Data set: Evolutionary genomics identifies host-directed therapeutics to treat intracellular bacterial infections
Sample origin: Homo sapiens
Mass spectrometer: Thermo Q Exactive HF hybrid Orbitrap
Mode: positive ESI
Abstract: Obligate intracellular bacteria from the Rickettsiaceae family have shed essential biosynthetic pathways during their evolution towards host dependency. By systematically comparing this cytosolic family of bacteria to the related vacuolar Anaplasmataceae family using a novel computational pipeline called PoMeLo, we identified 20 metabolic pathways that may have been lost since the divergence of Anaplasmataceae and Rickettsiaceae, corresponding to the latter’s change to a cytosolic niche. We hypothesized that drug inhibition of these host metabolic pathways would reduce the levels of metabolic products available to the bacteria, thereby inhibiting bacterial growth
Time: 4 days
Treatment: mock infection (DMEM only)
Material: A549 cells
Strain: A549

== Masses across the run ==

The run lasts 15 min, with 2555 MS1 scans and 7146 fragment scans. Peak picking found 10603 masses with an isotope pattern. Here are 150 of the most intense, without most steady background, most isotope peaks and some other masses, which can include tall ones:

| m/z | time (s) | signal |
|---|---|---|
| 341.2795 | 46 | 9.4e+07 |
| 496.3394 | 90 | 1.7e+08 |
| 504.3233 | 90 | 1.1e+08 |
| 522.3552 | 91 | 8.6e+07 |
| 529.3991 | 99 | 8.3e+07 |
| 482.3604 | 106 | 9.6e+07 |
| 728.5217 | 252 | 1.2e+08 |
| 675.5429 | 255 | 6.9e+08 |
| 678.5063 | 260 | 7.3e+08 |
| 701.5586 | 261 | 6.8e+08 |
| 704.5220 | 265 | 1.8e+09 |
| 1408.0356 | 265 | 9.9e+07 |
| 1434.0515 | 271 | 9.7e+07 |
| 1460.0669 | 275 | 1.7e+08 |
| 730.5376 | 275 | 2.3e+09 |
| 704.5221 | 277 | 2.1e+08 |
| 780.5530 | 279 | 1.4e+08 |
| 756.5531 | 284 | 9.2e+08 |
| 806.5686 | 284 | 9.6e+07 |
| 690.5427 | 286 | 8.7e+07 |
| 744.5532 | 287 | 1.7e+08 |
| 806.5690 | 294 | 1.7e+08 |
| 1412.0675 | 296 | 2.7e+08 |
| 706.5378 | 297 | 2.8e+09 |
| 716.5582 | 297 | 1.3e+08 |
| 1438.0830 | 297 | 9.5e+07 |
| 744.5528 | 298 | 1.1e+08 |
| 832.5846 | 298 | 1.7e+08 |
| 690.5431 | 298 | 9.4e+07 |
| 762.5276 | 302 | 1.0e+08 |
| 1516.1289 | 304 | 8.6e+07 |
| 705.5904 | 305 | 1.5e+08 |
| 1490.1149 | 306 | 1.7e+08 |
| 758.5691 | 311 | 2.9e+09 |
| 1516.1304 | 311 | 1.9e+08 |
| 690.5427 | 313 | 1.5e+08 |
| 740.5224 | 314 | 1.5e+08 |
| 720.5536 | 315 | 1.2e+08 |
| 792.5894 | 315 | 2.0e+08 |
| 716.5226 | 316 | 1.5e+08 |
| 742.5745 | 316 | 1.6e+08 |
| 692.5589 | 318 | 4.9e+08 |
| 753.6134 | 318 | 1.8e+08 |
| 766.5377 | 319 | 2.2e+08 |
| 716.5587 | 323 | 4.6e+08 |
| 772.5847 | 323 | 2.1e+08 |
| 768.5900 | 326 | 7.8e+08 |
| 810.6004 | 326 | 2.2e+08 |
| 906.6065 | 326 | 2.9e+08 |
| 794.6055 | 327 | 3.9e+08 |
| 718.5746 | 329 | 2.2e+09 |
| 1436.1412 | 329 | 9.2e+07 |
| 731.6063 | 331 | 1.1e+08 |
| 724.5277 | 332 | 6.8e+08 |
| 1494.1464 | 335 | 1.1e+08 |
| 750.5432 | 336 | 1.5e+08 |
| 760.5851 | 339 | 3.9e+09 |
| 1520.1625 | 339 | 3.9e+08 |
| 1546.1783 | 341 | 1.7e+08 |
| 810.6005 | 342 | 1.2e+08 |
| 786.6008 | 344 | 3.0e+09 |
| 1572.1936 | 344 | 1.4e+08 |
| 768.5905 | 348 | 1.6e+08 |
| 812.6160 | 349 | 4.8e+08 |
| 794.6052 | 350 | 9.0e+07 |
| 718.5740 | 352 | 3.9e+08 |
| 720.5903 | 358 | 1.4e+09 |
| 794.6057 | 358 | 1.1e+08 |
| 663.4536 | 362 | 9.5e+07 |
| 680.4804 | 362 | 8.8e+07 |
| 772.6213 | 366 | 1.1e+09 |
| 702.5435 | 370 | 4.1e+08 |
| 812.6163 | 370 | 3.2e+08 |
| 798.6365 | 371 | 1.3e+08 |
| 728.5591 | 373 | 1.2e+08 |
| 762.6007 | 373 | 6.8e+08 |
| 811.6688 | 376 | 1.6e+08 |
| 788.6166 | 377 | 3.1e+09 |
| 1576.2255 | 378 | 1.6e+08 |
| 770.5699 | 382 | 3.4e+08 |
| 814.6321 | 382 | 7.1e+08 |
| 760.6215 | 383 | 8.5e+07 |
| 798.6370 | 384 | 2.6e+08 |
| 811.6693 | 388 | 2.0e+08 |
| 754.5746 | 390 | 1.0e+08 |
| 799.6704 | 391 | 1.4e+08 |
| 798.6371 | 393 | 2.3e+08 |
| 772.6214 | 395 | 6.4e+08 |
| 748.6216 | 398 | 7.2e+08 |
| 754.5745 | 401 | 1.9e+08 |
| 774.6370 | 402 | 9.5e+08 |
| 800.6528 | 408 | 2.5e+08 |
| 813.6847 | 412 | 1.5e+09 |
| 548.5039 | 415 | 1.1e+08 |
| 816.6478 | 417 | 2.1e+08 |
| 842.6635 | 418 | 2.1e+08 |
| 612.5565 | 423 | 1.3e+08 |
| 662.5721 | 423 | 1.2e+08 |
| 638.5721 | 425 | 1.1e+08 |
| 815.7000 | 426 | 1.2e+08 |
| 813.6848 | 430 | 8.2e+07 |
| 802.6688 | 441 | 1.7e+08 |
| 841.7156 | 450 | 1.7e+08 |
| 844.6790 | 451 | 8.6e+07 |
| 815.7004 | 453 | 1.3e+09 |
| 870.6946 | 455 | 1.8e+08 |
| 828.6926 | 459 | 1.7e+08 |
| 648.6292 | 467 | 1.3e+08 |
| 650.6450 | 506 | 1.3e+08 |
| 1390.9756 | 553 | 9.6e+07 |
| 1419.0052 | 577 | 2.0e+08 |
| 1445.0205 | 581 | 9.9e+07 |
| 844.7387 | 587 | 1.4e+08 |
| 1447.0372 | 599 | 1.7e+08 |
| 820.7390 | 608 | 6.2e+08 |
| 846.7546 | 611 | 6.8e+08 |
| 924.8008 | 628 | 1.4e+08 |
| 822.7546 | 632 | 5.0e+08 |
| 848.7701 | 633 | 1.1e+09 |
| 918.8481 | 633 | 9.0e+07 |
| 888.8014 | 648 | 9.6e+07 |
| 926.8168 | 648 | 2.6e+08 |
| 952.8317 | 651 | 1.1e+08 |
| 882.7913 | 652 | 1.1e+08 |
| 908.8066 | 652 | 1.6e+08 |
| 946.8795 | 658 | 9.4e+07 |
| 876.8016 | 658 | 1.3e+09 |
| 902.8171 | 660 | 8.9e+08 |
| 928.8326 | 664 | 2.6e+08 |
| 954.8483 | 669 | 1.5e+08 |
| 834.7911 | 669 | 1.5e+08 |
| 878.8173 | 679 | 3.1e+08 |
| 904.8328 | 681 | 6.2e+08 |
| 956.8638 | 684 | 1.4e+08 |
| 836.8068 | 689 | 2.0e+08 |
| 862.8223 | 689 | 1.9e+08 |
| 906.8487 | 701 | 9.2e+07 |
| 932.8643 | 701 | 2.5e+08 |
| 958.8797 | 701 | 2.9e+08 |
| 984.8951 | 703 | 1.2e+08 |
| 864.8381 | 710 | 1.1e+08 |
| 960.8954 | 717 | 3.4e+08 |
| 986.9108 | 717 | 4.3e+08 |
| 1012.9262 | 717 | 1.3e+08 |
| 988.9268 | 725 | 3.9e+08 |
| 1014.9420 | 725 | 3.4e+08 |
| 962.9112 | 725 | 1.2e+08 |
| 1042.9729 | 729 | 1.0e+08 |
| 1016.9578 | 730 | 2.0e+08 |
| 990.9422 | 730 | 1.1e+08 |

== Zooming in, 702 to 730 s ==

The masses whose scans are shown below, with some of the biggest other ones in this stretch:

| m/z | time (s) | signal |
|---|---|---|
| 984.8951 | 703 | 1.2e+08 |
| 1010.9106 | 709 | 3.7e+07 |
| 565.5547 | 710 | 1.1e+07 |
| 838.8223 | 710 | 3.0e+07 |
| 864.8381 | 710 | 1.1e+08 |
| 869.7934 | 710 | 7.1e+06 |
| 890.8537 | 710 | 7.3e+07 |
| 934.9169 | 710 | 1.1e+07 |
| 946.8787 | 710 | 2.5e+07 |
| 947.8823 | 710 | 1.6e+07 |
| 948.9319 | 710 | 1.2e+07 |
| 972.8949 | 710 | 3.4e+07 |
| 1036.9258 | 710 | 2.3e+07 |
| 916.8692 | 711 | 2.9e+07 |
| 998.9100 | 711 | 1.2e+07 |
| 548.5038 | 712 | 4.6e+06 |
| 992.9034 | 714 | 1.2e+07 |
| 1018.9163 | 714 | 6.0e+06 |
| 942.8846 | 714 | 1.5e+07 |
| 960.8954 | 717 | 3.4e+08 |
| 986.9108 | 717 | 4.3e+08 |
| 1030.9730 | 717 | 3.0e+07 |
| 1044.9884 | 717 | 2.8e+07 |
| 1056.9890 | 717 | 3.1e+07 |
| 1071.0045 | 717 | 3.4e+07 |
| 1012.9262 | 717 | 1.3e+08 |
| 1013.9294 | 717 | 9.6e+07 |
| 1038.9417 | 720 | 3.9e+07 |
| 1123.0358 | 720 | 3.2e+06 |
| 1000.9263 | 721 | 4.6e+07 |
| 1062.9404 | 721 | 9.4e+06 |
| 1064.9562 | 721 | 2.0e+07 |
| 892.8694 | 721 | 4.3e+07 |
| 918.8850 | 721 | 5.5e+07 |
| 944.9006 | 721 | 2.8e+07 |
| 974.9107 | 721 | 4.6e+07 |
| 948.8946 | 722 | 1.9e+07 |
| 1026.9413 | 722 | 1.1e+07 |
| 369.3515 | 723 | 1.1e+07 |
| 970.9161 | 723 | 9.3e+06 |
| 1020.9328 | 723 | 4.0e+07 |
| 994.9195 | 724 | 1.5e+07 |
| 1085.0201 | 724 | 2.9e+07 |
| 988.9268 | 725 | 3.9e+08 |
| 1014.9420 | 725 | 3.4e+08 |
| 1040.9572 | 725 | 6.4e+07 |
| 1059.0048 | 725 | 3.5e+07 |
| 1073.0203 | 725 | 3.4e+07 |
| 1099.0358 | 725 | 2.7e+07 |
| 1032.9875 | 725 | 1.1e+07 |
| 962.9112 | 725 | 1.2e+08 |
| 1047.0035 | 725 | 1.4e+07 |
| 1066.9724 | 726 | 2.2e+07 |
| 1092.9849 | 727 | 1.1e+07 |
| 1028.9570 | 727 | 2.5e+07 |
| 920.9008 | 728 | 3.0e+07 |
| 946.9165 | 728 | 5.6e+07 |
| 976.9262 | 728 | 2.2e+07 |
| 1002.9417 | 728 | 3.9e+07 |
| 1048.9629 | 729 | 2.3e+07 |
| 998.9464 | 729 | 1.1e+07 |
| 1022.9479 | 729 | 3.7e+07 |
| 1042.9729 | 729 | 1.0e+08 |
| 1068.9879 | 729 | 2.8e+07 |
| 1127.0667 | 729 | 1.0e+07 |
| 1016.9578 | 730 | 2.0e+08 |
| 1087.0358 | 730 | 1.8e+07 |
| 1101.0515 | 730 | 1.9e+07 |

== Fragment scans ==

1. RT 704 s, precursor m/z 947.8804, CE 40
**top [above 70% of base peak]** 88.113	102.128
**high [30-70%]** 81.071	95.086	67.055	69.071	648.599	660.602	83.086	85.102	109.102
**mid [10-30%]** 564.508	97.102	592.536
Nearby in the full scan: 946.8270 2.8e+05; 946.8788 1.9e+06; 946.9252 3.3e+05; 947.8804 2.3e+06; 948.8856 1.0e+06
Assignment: Composition C60H116NO6+; not identified further. Likely class: Glycerolipids. What was isolated is the M+1 isotope of that ion.

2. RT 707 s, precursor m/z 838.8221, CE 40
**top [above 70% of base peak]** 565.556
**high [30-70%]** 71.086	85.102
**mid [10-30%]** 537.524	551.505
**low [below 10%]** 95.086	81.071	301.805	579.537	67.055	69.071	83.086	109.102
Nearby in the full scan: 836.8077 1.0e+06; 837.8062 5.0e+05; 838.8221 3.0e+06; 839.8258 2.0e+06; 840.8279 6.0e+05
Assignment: Composition C53H108NO5+; not identified further.

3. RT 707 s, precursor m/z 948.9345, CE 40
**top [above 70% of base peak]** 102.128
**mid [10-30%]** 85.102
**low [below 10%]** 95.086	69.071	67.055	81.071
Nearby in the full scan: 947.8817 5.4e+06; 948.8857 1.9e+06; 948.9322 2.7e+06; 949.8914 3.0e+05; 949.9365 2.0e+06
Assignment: Fragments with one fitting formula: 102.128 C6H16N+, 95.086 C7H11+, 85.102 C6H13+, 81.071 C6H9+, 69.071 C5H9+, 67.055 C5H7+. Formula: undetermined. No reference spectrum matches.

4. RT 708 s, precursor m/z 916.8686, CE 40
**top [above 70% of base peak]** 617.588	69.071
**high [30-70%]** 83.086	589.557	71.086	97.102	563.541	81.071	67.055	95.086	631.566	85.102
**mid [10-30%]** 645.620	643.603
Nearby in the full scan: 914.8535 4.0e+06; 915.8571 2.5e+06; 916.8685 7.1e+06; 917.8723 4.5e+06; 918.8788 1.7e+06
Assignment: Composition C59H114NO5+; not identified further. Likely class: Glycerolipids.
Annotated peaks: 67.055 C5H7+; 69.071 C5H9+; 71.086 C5H11+; 81.071 C6H9+; 83.086 C6H11+; 85.102 C6H13+; 95.086 C7H11+; 97.102 C7H13+; 589.557 C39H73O3+; 645.620 C43H81O3+

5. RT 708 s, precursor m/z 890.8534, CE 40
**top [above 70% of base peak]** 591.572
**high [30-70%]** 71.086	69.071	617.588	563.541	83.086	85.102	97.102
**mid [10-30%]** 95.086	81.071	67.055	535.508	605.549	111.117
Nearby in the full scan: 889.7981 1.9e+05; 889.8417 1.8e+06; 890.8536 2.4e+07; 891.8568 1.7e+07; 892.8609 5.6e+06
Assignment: Composition C57H112NO5+; not identified further. Likely class: Glycerolipids.
Annotated peaks: 67.055 C5H7+; 69.071 C5H9+; 71.086 C5H11+; 81.071 C6H9+; 83.086 C6H11+; 85.102 C6H13+; 95.086 C7H11+; 97.102 C7H13+; 111.117 C8H15+

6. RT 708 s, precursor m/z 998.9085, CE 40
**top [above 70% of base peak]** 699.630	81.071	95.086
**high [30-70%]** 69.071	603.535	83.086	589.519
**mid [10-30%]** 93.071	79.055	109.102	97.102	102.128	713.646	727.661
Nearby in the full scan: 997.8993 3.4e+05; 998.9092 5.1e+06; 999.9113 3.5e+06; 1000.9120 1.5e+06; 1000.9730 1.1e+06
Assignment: Composition C64H120NO6+; not identified further. Likely class: Glycerolipids.
Annotated peaks: 69.071 C5H9+; 79.055 C6H7+; 81.071 C6H9+; 83.086 C6H11+; 93.071 C7H9+; 95.086 C7H11+; 97.102 C7H13+; 109.102 C8H13+; 713.646 C47H85O4+

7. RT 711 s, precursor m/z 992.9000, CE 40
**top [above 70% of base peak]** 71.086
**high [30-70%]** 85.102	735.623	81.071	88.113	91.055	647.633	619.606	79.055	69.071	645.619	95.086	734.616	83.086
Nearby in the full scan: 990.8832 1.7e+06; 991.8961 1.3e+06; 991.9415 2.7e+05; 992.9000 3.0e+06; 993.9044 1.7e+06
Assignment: Best ion formula, uncertain: C65H118NO5+.
Annotated peaks: 69.071 C5H9+; 71.086 C5H11+; 79.055 C6H7+; 81.071 C6H9+; 83.086 C6H11+; 85.102 C6H13+; 91.055 C7H7+; 95.086 C7H11+; 619.606 C41H79O3+; 735.623 C48H81NO4+•

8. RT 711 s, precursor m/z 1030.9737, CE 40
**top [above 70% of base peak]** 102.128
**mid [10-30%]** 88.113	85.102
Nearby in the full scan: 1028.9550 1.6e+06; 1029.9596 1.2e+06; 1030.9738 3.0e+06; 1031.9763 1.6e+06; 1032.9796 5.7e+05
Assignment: Best ion formula, uncertain: C66H128NO6+. Likely class: Glycerolipids.
Annotated peaks: 85.102 C6H13+

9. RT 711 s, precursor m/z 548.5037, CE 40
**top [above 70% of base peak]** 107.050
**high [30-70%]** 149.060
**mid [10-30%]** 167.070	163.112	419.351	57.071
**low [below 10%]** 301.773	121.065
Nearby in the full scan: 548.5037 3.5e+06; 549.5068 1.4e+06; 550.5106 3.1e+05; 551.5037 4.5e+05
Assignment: [M+NH4]+ of C35H62O3; probably Irganox 1076, CCCCCCCCCCCCCCCCCCOC(=O)CCc1cc(C(C)(C)C)c(O)c(C(C)(C)C)c1 or a near isomer. Likely class: Fatty Acyls.
Annotated peaks: 57.071 C4H9+; 107.050 C7H7O+; 121.065 C8H9O+; 149.060 C9H9O2+; 163.112 C11H15O+; 167.070 C9H11O3+

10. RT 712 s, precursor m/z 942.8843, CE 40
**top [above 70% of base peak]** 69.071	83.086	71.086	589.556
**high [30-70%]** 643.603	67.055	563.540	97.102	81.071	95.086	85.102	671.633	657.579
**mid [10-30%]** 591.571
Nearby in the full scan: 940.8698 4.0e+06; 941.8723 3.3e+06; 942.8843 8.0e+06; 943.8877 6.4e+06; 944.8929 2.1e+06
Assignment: Composition C61H116NO5+; not identified further. This ion alone may not settle the call.
Annotated peaks: 67.055 C5H7+; 69.071 C5H9+; 71.086 C5H11+; 81.071 C6H9+; 83.086 C6H11+; 85.102 C6H13+; 95.086 C7H11+; 97.102 C7H13+

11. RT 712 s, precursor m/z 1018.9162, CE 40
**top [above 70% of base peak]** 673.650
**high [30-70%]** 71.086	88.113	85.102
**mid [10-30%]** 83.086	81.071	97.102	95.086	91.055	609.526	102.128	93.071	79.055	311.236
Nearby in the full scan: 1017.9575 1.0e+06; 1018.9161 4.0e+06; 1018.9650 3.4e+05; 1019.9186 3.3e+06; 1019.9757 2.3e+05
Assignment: Best ion formula, uncertain: C67H120NO5+.
Annotated peaks: 71.086 C5H11+; 79.055 C6H7+; 81.071 C6H9+; 83.086 C6H11+; 85.102 C6H13+; 91.055 C7H7+; 93.071 C7H9+; 95.086 C7H11+; 97.102 C7H13+; 609.526 C41H69O3+

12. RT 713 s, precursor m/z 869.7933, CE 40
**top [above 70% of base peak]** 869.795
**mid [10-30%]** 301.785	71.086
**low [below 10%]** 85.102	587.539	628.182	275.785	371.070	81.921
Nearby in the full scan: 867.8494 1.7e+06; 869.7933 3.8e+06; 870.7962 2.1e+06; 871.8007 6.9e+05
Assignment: Best ion formula, uncertain: C55H106NaO5+. This ion alone may not settle the call.

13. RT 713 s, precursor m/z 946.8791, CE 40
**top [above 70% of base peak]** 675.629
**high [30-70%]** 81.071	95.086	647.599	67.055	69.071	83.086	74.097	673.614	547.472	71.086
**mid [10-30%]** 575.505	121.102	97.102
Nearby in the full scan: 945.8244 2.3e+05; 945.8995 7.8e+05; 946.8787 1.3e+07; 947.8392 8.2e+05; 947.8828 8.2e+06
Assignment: Composition C60H116NO6+; not identified further. Likely class: Glycerolipids.
Annotated peaks: 67.055 C5H7+; 69.071 C5H9+; 71.086 C5H11+; 81.071 C6H9+; 83.086 C6H11+; 95.086 C7H11+; 97.102 C7H13+; 121.102 C9H13+; 575.505 C37H67O4+; 647.599 C42H79O4+

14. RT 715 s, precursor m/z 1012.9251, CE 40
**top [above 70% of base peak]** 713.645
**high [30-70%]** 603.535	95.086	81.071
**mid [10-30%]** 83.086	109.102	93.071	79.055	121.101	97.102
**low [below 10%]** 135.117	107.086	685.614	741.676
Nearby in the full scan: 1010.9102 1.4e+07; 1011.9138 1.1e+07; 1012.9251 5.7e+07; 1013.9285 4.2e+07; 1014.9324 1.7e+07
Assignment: triacylglycerol; TG 62:4; C65H118O6; [M+NH4]+.
Annotated peaks: 79.055 C6H7+; 81.071 C6H9+; 83.086 C6H11+; 93.071 C7H9+; 95.086 C7H11+; 97.102 C7H13+; 107.086 C8H11+; 109.102 C8H13+; 121.101 C9H13+; 135.117 C10H15+

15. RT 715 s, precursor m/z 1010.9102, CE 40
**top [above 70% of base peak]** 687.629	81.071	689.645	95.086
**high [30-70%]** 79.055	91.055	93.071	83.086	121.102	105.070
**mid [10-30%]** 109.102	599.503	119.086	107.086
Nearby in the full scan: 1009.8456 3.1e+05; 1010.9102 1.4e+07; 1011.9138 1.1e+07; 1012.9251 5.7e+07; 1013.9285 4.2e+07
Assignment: Lipid: TG 62:5 (C65H116O6, [M+NH4]+). Only the total of carbons and double bonds is known.
Annotated peaks: 79.055 C6H7+; 81.071 C6H9+; 83.086 C6H11+; 91.055 C7H7+; 93.071 C7H9+; 95.086 C7H11+; 105.070 C8H9+; 107.086 C8H11+; 109.102 C8H13+; 119.086 C9H11+; 121.102 C9H13+

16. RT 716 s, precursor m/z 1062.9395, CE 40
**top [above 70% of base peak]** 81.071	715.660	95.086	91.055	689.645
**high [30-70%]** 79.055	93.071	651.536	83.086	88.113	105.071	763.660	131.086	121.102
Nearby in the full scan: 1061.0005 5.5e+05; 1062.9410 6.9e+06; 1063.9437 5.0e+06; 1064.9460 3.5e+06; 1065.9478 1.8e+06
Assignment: Composition C69H124NO6+; not identified further. Likely class: Glycerolipids.
Annotated peaks: 79.055 C6H7+; 81.071 C6H9+; 83.086 C6H11+; 91.055 C7H7+; 93.071 C7H9+; 95.086 C7H11+; 105.071 C8H9+; 121.102 C9H13+; 131.086 C10H11+; 651.536 C43H71O4+

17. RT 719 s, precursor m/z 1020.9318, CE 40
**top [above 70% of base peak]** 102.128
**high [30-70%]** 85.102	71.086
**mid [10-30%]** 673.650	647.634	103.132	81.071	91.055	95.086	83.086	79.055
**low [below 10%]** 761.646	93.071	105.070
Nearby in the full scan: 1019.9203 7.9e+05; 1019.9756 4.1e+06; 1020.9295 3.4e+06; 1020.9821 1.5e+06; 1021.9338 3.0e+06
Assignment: Composition C67H122NO5+; not identified further. This ion alone may not settle the call.
Annotated peaks: 71.086 C5H11+; 79.055 C6H7+; 81.071 C6H9+; 83.086 C6H11+; 85.102 C6H13+; 91.055 C7H7+; 93.071 C7H9+; 95.086 C7H11+; 102.128 C6H16N+; 105.070 C8H9+

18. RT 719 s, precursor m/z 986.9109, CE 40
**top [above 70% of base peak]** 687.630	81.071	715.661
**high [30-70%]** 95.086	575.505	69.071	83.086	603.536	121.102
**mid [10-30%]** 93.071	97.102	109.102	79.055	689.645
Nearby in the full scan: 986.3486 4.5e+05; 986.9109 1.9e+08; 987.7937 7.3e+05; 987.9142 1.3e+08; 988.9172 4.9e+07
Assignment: [M+NH4]+ of TG 60:3, C63H116O6 (rule-based lipid annotation). Only the total of carbons and double bonds is known.
Annotated peaks: 69.071 C5H9+; 79.055 C6H7+; 81.071 C6H9+; 83.086 C6H11+; 93.071 C7H9+; 95.086 C7H11+; 97.102 C7H13+; 109.102 C8H13+; 121.102 C9H13+; 575.505 C37H67O4+

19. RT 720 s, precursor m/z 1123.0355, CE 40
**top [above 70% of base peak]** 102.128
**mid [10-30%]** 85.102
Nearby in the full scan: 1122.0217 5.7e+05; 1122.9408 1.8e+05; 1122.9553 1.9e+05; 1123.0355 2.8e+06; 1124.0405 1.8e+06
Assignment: Best ion formula, uncertain: C71H137NNaO6+. This ion alone may not settle the call.
Annotated peaks: 85.102 C6H13+; 102.128 C6H16N+

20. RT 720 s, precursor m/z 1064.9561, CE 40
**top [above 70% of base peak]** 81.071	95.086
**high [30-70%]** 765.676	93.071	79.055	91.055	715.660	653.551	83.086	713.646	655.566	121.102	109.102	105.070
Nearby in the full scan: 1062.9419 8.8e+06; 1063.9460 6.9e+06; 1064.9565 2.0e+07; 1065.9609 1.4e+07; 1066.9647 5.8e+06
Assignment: Best ion formula, uncertain: C67H127NNaO6+. This ion alone may not settle the call.
Annotated peaks: 79.055 C6H7+; 81.071 C6H9+; 83.086 C6H11+; 91.055 C7H7+; 93.071 C7H9+; 95.086 C7H11+; 105.070 C8H9+; 109.102 C8H13+; 121.102 C9H13+; 653.551 C41H74NaO4+; 655.566 C41H76NaO4+; 713.646 C45H86NaO4+; 715.660 C45H88NaO4+; 765.676 C49H90NaO4+

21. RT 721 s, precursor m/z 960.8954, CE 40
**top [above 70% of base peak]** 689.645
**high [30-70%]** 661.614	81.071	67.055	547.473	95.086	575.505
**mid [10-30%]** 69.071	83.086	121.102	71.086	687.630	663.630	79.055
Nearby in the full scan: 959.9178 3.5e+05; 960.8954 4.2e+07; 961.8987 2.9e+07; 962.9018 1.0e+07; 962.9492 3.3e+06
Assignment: Lipid: TG 58:2 (C61H114O6, [M+NH4]+).
Annotated peaks: 67.055 C5H7+; 69.071 C5H9+; 71.086 C5H11+; 79.055 C6H7+; 81.071 C6H9+; 83.086 C6H11+; 95.086 C7H11+; 121.102 C9H13+; 663.630 C43H83O4+

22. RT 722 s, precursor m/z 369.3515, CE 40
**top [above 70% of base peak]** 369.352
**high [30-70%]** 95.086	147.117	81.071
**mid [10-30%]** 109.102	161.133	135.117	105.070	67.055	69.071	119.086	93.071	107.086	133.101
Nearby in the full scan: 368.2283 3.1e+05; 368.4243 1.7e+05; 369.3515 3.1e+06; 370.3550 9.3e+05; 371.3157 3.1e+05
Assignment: Composition C27H45+; not identified further. Likely class: Steroids and steroid derivatives.
Possible structures (probability): Cholestan-3-One, CC(C)CCCC(C)C1CCC2C3CCC4CC(=O)CCC4(C)C3CCC12C as [M+H-H2O]+ 0.18; 5-beta-cholestan-3-beta,6-beta-diol, CC(C)CCCC(C)C1CCC2C3CC(O)C4CC(O)CCC4(C)C3CCC12C as [M+H-2H2O]+ 0.07; 5beta-cholestane-3alpha,7alpha-diol, CC(C)CCCC(C)C1CCC2C3C(O)CC4CC(O)CCC4(C)C3CCC12C as [M+H-2H2O]+ 0.06; 5alpha-Hydroxycholesterol, CC(C)CCCC(C)C1CCC2C3CCC4(O)CC(O)CCC4(C)C3CCC12C as [M+H-2H2O]+ 0.06; CC(C)CCCC(C)C1CCC2C3CCC4CC(O)CC(O)C4(C)C3CCC12C as [M+H-2H2O]+ 0.05; none of these 0.58
Annotated peaks: 67.055 C5H7+; 69.071 C5H9+; 81.071 C6H9+; 93.071 C7H9+; 95.086 C7H11+; 105.070 C8H9+; 107.086 C8H11+; 109.102 C8H13+; 119.086 C9H11+; 133.101 C10H13+; 135.117 C10H15+; 147.117 C11H15+; 161.133 C12H17+; 369.352 C27H45+ precursor

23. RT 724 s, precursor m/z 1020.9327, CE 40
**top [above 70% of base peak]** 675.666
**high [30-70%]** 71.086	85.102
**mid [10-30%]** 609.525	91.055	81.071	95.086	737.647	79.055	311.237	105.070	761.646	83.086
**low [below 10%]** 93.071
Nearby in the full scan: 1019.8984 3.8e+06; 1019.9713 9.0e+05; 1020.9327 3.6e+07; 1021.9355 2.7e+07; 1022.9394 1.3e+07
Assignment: Best ion formula, uncertain: C67H122NO5+. This ion alone may not settle the call.
Annotated peaks: 71.086 C5H11+; 79.055 C6H7+; 81.071 C6H9+; 83.086 C6H11+; 85.102 C6H13+; 91.055 C7H7+; 93.071 C7H9+; 95.086 C7H11+; 105.070 C8H9+; 737.647 C49H85O4+

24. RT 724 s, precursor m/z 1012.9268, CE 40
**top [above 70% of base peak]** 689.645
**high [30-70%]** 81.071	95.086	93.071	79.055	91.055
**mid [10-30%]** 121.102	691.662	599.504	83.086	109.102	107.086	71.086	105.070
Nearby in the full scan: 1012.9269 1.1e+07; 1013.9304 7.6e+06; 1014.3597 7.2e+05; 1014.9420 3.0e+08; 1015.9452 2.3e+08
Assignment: Lipid: TG 62:4 (C65H118O6, [M+NH4]+).
Annotated peaks: 71.086 C5H11+; 79.055 C6H7+; 81.071 C6H9+; 83.086 C6H11+; 91.055 C7H7+; 93.071 C7H9+; 95.086 C7H11+; 105.070 C8H9+; 107.086 C8H11+; 109.102 C8H13+; 121.102 C9H13+; 691.662 C45H87O4+

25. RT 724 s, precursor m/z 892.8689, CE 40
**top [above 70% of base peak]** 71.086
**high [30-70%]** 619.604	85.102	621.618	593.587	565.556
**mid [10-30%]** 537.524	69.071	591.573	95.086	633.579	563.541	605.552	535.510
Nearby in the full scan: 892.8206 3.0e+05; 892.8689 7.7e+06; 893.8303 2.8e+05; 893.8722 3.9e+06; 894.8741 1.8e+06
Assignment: Best ion formula, uncertain: C57H114NO5+.
Annotated peaks: 69.071 C5H9+; 71.086 C5H11+; 85.102 C6H13+; 95.086 C7H11+; 535.510 C35H67O3+; 563.541 C37H71O3+; 591.573 C39H75O3+; 619.604 C41H79O3+

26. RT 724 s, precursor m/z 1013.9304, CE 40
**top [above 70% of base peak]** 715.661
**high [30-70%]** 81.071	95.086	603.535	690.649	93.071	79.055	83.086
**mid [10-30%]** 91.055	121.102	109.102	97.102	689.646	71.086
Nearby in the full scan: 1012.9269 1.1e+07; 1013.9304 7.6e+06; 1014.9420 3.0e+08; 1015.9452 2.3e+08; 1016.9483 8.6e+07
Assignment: Composition C65H122NO6+; not identified further. Likely class: Glycerolipids. What was isolated is the M+1 isotope of that ion.

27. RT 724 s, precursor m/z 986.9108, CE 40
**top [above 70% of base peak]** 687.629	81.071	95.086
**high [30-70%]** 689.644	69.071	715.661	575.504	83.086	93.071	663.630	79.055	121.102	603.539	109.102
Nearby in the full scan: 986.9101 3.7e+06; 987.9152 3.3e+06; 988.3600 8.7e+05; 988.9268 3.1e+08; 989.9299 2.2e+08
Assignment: Composition C63H120NO6+; not identified further. Likely class: Glycerolipids.
Annotated peaks: 69.071 C5H9+; 79.055 C6H7+; 81.071 C6H9+; 83.086 C6H11+; 93.071 C7H9+; 95.086 C7H11+; 109.102 C8H13+; 121.102 C9H13+; 603.539 C39H71O4+

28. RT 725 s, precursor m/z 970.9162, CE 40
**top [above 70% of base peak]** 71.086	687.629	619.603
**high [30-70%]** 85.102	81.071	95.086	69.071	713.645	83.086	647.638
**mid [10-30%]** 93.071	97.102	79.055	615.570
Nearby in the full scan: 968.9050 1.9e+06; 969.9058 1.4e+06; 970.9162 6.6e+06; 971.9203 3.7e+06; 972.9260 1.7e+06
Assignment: Best ion formula, uncertain: C63H120NO5+. This ion alone may not settle the call.
Annotated peaks: 69.071 C5H9+; 71.086 C5H11+; 79.055 C6H7+; 81.071 C6H9+; 83.086 C6H11+; 85.102 C6H13+; 93.071 C7H9+; 95.086 C7H11+; 97.102 C7H13+; 647.638 C43H83O3+

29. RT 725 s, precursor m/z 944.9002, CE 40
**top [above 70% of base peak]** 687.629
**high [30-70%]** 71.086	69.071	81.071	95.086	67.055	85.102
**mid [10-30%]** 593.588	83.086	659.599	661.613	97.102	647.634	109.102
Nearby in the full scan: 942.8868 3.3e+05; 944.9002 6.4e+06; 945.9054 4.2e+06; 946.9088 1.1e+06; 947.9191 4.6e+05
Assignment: Best ion formula, uncertain: C61H118NO5+.
Annotated peaks: 67.055 C5H7+; 69.071 C5H9+; 71.086 C5H11+; 81.071 C6H9+; 83.086 C6H11+; 85.102 C6H13+; 95.086 C7H11+; 97.102 C7H13+; 109.102 C8H13+; 593.588 C39H77O3+; 659.599 C43H79O4+

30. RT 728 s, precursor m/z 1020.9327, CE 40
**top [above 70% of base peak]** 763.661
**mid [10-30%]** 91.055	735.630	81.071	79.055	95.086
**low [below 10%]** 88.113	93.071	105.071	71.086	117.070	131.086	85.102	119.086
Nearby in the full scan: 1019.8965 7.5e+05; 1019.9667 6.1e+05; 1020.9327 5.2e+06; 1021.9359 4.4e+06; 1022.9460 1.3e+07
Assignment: Best ion formula, uncertain: C67H122NO5+. This ion alone may not settle the call.

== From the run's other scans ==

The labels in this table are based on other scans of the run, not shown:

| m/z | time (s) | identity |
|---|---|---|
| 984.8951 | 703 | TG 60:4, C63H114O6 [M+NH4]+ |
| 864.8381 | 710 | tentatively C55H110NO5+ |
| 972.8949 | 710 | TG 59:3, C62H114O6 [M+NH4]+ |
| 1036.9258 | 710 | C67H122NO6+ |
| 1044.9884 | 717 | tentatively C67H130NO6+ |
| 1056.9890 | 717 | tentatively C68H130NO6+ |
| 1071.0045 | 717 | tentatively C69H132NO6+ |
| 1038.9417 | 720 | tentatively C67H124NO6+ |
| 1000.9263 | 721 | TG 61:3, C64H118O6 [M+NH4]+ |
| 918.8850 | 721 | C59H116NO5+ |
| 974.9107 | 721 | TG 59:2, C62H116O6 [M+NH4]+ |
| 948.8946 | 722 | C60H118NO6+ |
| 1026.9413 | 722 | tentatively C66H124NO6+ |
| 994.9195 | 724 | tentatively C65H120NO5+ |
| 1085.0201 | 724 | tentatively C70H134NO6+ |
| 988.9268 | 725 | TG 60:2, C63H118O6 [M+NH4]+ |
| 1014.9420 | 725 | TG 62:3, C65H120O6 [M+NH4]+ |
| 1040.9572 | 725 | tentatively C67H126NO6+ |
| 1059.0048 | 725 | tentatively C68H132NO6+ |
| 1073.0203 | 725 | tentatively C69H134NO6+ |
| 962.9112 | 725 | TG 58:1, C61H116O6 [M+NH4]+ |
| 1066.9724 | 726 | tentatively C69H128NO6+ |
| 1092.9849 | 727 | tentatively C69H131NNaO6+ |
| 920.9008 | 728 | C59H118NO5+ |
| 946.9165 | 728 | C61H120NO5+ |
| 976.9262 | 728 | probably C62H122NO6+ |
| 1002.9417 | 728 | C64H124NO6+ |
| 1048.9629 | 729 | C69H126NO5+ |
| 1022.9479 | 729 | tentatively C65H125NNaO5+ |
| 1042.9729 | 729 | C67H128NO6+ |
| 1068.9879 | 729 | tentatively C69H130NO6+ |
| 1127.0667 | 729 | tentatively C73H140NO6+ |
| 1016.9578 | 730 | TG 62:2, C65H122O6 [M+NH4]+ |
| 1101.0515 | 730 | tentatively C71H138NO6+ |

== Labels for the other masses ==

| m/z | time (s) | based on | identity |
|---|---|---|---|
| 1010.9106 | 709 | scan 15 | TG 62:5, C65H116O6 [M+NH4]+ |
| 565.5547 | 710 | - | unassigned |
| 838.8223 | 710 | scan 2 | probably C53H108NO5+ |
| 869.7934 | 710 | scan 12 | tentatively C55H106NaO5+ |
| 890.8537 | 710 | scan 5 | C57H112NO5+ |
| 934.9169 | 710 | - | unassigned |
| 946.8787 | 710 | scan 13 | C60H116NO6+ |
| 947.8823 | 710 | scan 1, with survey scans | probably an isotope peak of 946.8787 |
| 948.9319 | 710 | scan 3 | unassigned |
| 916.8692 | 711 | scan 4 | C59H114NO5+ |
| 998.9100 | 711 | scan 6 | C64H120NO6+ |
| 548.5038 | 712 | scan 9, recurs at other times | likely Irganox 1076 or an isomer, C35H62O3 [M+NH4]+, usually a lab contaminant (perhaps background, or a peak's tail) |
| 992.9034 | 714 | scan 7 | tentatively C65H118NO5+ |
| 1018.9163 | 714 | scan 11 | tentatively C67H120NO5+ |
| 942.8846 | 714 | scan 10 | probably C61H116NO5+ |
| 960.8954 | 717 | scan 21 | TG 58:2, C61H114O6 [M+NH4]+ |
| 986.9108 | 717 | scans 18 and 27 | TG 60:3, C63H116O6 [M+NH4]+ |
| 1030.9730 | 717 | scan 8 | tentatively C66H128NO6+ |
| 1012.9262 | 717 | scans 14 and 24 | TG 62:4, C65H118O6 [M+NH4]+ |
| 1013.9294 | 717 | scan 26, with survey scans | probably an isotope peak of 1012.9262 |
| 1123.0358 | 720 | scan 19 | tentatively C71H137NNaO6+ |
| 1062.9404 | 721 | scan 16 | C69H124NO6+ |
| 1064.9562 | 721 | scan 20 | tentatively C67H127NNaO6+ |
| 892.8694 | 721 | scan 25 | tentatively C57H114NO5+ |
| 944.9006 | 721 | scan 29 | tentatively C61H118NO5+ |
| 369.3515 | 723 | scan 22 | C27H45+ |
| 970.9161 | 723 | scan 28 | tentatively C63H120NO5+ |
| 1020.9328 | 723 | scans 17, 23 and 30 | probably C67H122NO5+ |
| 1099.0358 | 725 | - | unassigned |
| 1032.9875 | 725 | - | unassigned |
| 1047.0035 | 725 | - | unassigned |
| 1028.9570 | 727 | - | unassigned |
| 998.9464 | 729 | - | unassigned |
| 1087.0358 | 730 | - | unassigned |